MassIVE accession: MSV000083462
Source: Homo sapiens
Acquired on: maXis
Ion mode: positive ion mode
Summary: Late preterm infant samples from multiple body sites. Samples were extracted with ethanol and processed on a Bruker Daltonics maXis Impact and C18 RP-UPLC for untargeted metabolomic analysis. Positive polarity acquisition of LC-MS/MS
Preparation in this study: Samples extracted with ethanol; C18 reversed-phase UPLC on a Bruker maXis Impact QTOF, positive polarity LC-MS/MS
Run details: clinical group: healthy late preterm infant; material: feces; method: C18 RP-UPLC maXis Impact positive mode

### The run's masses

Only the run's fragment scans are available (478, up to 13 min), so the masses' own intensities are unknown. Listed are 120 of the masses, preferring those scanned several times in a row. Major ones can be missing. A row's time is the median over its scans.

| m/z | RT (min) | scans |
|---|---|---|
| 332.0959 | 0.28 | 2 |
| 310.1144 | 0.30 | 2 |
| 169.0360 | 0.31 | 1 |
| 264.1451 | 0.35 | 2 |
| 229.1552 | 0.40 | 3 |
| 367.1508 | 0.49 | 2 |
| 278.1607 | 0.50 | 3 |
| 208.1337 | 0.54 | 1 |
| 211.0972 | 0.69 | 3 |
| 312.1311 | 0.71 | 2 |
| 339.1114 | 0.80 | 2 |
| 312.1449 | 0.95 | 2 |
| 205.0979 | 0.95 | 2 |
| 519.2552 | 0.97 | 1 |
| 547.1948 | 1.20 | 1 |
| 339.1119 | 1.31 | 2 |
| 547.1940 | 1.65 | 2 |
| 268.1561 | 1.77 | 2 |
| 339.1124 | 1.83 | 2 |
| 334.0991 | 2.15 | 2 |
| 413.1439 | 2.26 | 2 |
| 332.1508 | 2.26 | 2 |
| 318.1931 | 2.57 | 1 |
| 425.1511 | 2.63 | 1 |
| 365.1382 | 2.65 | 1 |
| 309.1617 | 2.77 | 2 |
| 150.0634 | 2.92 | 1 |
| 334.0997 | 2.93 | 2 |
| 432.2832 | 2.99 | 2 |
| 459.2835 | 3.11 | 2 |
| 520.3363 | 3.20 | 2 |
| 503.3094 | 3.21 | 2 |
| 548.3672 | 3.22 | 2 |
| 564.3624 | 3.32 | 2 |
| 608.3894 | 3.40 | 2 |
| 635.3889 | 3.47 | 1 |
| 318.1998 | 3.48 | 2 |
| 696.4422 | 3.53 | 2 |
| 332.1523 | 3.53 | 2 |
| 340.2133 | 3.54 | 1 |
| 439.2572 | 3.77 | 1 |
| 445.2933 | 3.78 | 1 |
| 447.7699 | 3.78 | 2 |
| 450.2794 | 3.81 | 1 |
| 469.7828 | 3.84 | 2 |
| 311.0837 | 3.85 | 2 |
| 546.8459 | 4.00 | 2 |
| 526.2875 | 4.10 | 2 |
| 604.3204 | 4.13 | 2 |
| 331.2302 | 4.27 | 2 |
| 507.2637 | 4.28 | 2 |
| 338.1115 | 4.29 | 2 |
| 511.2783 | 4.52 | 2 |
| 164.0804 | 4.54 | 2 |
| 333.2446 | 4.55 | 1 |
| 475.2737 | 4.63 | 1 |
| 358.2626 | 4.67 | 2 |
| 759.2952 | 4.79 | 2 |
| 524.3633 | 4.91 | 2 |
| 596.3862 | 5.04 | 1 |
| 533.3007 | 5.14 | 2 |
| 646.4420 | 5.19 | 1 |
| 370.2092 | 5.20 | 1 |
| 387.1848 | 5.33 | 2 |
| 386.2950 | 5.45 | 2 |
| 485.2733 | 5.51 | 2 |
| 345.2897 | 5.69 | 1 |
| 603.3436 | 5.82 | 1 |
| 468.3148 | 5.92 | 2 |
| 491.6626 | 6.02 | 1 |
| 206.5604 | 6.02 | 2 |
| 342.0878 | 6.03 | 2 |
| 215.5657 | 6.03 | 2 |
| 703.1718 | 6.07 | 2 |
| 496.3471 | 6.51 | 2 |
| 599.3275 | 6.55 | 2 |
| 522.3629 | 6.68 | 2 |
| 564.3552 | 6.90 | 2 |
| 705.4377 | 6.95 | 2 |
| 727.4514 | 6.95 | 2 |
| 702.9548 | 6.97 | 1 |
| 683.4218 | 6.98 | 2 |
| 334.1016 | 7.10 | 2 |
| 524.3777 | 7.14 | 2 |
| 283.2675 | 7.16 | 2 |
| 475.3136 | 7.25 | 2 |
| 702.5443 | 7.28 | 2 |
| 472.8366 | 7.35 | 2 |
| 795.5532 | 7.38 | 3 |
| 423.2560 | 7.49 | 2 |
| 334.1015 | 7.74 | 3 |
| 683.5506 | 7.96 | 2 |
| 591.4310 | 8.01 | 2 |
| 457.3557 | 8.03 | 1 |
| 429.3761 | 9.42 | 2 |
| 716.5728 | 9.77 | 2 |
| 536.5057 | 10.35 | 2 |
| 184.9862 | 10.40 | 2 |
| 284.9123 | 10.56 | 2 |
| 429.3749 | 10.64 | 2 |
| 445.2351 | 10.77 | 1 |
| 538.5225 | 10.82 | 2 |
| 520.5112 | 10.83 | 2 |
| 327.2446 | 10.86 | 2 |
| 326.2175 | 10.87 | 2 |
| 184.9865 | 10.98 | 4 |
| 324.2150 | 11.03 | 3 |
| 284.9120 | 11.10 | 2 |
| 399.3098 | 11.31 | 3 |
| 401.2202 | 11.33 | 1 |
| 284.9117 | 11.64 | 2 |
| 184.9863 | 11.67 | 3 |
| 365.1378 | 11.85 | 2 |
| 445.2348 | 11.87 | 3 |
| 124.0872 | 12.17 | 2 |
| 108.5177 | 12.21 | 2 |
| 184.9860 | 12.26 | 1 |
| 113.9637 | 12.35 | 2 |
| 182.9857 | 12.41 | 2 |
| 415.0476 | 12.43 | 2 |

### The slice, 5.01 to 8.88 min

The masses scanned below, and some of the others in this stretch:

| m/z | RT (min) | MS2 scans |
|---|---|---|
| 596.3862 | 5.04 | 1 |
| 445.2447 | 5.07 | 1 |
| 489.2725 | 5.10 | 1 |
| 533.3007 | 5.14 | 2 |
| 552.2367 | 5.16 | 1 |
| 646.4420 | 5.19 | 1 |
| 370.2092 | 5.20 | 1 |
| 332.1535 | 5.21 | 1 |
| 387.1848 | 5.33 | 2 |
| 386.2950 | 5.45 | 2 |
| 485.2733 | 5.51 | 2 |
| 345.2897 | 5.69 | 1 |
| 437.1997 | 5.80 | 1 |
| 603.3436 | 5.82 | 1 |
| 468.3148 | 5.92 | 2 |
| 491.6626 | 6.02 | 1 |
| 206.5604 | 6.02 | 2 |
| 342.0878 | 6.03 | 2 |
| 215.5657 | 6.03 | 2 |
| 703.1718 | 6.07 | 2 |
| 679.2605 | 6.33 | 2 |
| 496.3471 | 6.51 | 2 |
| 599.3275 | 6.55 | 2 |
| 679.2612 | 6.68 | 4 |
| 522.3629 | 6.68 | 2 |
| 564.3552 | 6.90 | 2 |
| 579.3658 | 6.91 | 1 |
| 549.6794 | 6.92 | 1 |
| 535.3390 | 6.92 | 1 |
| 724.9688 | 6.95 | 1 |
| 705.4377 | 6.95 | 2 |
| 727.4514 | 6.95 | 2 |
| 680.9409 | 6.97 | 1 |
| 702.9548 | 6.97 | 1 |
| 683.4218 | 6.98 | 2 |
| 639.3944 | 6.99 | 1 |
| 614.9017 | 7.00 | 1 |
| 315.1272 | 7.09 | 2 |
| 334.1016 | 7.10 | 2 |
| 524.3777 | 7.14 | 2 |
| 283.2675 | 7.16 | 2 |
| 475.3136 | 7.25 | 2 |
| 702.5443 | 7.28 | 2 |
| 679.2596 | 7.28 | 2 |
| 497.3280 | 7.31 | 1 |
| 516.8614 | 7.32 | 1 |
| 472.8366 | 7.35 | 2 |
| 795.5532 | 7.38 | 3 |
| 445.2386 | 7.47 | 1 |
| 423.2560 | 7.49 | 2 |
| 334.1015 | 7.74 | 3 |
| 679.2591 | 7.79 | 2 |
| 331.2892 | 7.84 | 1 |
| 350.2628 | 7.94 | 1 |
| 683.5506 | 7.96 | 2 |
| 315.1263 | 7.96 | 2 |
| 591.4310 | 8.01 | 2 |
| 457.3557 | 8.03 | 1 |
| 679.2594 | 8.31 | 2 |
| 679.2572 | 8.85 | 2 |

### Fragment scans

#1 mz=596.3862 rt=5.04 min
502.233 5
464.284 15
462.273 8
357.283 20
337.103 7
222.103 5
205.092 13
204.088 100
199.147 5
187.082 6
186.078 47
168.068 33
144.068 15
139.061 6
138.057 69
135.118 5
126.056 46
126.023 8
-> [M+H]+ of C32H53NO9; a weak lead is CC(=O)NC1C(OC2CC3C4CCC(C(C)CCC(=O)O)C4(C)CCC3C3(C)CCC(O)CC23)OC(CO)C(O)C1O or something close to it.
Candidates for C32H53NO9 [M+H]+, with the chance of each: CC(=O)NC1C(OC2CC3C4CCC(C(C)CCC(=O)O)C4(C)CCC3C3(C)CCC(O)CC23)OC(CO)C(O)C1O, p=0.11; CC(=O)NC1C(OC2CCC3(C)C(C2)CC(O)C2C3CCC3(C)C(C(C)CCC(=O)O)CCC23)OC(CO)C(O)C1O, p=0.08; CC(=O)NC1C(OC2CC3CC(O)CCC3(C)C3CCC4(C)C(C(C)CCC(=O)O)CCC4C23)OC(CO)C(O)C1O, p=0.05; CC(=O)NC1C(OC2CCC3(C)C(CCC4C3CC(O)C3(C)C(C(C)CCC(=O)O)CCC43)C2)OC(CO)C(O)C1O, p=0.05; CC(=O)NC1C(OC2CCC3(C)C(C2)C(O)CC2C4CCC(C(C)CCC(=O)O)C4(C)CCC23)OC(CO)C(O)C1O, p=0.04; not listed, p=0.67
Peaks: 462.273 = C22H40NO9+; 357.283 = C24H37O2+; 204.088 = C8H14NO5+; 199.147 = C15H19+; 186.078 = C8H12NO4+; 168.068 = C8H10NO3+; 144.068 = C6H10NO3+; 138.057 = C7H8NO2+; 135.118 = C10H15+; 126.056 = C6H8NO2+

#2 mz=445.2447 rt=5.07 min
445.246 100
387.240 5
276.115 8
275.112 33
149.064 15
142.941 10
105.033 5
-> Likely formula C20H38O9 ([M+Na]+, ion C20H38NaO9+). Another ion of the same compound would help confirm this.

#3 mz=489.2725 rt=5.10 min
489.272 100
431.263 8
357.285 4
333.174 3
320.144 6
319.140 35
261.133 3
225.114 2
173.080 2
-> Likely formula C22H42O10 ([M+Na]+, ion C22H42NaO10+). A better scan would help confirm this.
Peaks: 489.272 = C22H42NaO10+ (precursor); 225.114 = C12H17O4+

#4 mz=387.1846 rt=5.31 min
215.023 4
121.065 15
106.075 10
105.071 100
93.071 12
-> [M+H]+ of C22H26O6; best candidate, uncertain: Cc1ccc(C2OC3COC(c4ccc(C)cc4)OC3C(C(O)CO)O2)cc1.
Candidates for C22H26O6 [M+H]+, with the chance of each: Cc1ccc(C2OC3COC(c4ccc(C)cc4)OC3C(C(O)CO)O2)cc1, p=0.51; Cc1ccc(C2OCC(C3OC(c4ccc(C)cc4)OC3C(O)CO)O2)cc1, p=0.05; Cc1ccc(C2OCC(C(O)C(O)C3COC(c4ccc(C)cc4)O3)O2)cc1, p=0.04; not listed, p=0.40
Peaks: 121.065 = C8H9O+; 105.071 = C8H9+; 93.071 = C7H9+

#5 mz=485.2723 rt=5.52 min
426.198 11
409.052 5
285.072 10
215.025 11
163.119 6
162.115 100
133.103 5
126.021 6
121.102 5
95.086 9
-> Losses from the precursor: C3H9N to 426.198. By mass alone: 121.102 C9H13+.

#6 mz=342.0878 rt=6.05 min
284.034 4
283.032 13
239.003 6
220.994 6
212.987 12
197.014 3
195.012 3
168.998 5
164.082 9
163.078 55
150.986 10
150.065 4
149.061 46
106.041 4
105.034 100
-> No confident match or formula.

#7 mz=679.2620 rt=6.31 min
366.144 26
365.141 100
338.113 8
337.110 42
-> Likely formula C19H20O5 ([2M+Na]+, ion C38H40NaO10+). Another ion of the same compound would help confirm this.

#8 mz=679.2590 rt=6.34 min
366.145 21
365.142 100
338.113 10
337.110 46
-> Best ion formula, uncertain: C38H40NaO10+. Another ion of the same compound would help confirm this.

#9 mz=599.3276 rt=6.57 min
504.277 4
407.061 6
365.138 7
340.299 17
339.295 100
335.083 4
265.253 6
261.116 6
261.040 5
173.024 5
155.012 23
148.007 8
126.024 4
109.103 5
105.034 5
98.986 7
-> The ion is C27H52O12P+. A better scan would help confirm this.

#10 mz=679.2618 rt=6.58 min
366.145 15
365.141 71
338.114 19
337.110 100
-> Best ion formula, uncertain: C38H40NaO10+. Another ion of the same compound would help confirm this.

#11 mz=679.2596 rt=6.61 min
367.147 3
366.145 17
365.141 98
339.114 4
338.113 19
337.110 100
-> Formula candidates: C31H44NaO15+, score 0.10.

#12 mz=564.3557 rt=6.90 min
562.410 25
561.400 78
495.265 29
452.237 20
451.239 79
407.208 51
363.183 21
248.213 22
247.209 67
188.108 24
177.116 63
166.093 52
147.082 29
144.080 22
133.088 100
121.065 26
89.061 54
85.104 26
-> By mass alone: 89.061 C4H9O2+. Often a marker: 89.061 (polyethylene glycol unit); isomers are possible.

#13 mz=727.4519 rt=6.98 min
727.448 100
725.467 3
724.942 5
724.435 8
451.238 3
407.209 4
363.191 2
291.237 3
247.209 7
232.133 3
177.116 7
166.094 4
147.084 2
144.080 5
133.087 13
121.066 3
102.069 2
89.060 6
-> By mass alone: 89.060 C4H9O2+. Often a marker: 89.060 (polyethylene glycol unit); isomers are possible.

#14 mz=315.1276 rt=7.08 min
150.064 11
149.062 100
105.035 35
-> [M+H]+ of C18H18O5; probably Diethylene glycol dibenzoate, O=C(OCCOCCOC(=O)c1ccccc1)c1ccccc1 or a near isomer.
Candidates for C18H18O5 [M+H]+, with the chance of each: Diethylene glycol dibenzoate, O=C(OCCOCCOC(=O)c1ccccc1)c1ccccc1, p=0.45; not listed, p=0.55
Peaks: 149.062 = C9H9O2+; 105.035 = C7H5O+

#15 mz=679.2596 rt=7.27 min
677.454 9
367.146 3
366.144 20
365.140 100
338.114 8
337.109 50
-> Formula candidates: C33H43O15+, score 0.22.

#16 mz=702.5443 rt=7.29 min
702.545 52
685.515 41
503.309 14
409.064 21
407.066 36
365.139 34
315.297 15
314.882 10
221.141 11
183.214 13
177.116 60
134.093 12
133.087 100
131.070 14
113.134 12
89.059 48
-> Best ion formula, uncertain: C35H76NO12+.
Peaks: 702.545 = C35H76NO12+ (precursor); 685.515 = C35H73O12+ loss of NH3; 503.309 = C22H47O12+; 133.087 = C6H13O3+; 131.070 = C6H11O3+; 113.134 = C8H17+; 89.059 = C4H9O2+

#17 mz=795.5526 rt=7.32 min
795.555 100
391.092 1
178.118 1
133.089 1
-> Best ion formula, uncertain: C39H80NaO14+. Another ion of the same compound would help confirm this.

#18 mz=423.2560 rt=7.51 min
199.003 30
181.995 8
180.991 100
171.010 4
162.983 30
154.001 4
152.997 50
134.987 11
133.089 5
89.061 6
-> The ion is C20H40O7P+. A better scan would help confirm this.

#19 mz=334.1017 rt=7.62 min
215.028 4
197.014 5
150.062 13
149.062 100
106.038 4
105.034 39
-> No annotation.

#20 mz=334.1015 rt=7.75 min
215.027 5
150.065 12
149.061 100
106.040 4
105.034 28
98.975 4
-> No annotation.

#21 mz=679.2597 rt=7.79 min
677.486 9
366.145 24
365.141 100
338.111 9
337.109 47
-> Formula candidates: C33H43O15+, score 0.23.

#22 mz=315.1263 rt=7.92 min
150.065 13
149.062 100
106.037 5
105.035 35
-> [M+H]+ of C18H18O5; probably Diethylene glycol dibenzoate, O=C(OCCOCCOC(=O)c1ccccc1)c1ccccc1 or a near isomer.
Candidates for C18H18O5 [M+H]+, with the chance of each: Diethylene glycol dibenzoate, O=C(OCCOCCOC(=O)c1ccccc1)c1ccccc1, p=0.45; not listed, p=0.55
Peaks: 149.062 = C9H9O2+; 105.035 = C7H5O+

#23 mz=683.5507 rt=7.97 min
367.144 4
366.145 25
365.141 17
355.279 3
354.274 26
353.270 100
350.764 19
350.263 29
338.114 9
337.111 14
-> The ion is C38H76NaO8+. A better scan would help confirm this.

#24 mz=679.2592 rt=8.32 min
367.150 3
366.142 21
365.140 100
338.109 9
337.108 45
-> Formula candidates: C40H39O10+, score 0.15.

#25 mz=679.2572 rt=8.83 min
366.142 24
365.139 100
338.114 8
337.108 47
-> Formula candidates: C40H39O10+, score 0.13.

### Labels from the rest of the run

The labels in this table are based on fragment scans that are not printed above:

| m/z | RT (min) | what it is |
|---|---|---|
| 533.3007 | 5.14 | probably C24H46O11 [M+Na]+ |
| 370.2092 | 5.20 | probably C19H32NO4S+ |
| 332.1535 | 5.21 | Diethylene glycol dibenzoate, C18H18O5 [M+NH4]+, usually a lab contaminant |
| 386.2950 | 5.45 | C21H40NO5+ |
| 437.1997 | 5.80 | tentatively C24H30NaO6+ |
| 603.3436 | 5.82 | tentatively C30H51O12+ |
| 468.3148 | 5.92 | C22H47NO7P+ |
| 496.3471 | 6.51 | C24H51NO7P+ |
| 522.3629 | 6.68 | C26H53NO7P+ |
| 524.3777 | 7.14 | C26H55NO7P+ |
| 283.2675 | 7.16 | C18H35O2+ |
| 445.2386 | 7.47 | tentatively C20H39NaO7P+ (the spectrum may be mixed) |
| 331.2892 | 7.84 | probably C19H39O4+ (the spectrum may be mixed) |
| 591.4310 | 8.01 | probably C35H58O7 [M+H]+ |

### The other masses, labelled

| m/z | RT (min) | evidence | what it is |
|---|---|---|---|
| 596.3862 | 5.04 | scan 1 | tentatively CC(=O)NC1C(OC2CC3C4CCC(C(C)CCC(=O)O)C4(C)CCC3C3(C)CCC(O)CC23)OC(CO)C(O)C1O or an isomer, C32H53NO9 [M+H]+ |
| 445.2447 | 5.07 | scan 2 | probably C20H38O9 [M+Na]+ |
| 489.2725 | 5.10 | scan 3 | probably C22H42O10 [M+Na]+ |
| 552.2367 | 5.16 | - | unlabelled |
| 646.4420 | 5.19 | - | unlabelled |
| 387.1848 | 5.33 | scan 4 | tentatively Cc1ccc(C2OC3COC(c4ccc(C)cc4)OC3C(C(O)CO)O2)cc1, C22H26O6 [M+H]+ |
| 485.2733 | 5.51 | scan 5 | unlabelled |
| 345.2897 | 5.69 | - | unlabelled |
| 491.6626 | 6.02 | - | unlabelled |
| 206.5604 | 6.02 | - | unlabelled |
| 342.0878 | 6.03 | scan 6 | unlabelled |
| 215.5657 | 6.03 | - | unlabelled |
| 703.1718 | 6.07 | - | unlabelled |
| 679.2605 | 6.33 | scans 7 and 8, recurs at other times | probably C19H20O5 [2M+Na]+ (perhaps background, or a peak's tail) |
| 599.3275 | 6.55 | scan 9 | probably C27H52O12P+ |
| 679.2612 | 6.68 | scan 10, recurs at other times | tentatively C38H40NaO10+ (perhaps background, or a peak's tail) |
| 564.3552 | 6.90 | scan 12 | unlabelled |
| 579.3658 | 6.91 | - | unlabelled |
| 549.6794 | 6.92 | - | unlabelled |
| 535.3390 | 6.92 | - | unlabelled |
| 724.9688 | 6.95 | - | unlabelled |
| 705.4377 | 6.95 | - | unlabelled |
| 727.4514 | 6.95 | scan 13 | unlabelled |
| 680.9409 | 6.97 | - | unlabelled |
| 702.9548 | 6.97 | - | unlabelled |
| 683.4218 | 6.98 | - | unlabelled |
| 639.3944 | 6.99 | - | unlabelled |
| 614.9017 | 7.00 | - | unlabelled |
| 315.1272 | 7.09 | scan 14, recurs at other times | likely Diethylene glycol dibenzoate or an isomer, C18H18O5 [M+H]+, usually a lab contaminant (perhaps background, or a peak's tail) |
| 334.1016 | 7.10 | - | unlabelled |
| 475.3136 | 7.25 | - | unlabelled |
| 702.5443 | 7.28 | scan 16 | tentatively C35H76NO12+ |
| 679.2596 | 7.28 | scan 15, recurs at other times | unlabelled (perhaps background, or a peak's tail) |
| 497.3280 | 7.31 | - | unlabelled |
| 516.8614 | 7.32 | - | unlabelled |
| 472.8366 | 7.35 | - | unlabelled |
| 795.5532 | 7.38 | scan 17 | tentatively C39H80NaO14+ |
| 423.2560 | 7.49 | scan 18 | probably C20H40O7P+ |
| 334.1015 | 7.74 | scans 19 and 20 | unlabelled |
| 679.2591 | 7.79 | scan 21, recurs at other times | unlabelled (perhaps background, or a peak's tail) |
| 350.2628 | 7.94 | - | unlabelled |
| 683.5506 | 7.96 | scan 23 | probably C38H76NaO8+ |
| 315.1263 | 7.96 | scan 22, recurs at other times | likely Diethylene glycol dibenzoate or an isomer, C18H18O5 [M+H]+, usually a lab contaminant (perhaps background, or a peak's tail) |
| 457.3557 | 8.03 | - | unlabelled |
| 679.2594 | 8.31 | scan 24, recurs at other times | unlabelled (perhaps background, or a peak's tail) |
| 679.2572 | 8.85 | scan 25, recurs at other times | unlabelled (perhaps background, or a peak's tail) |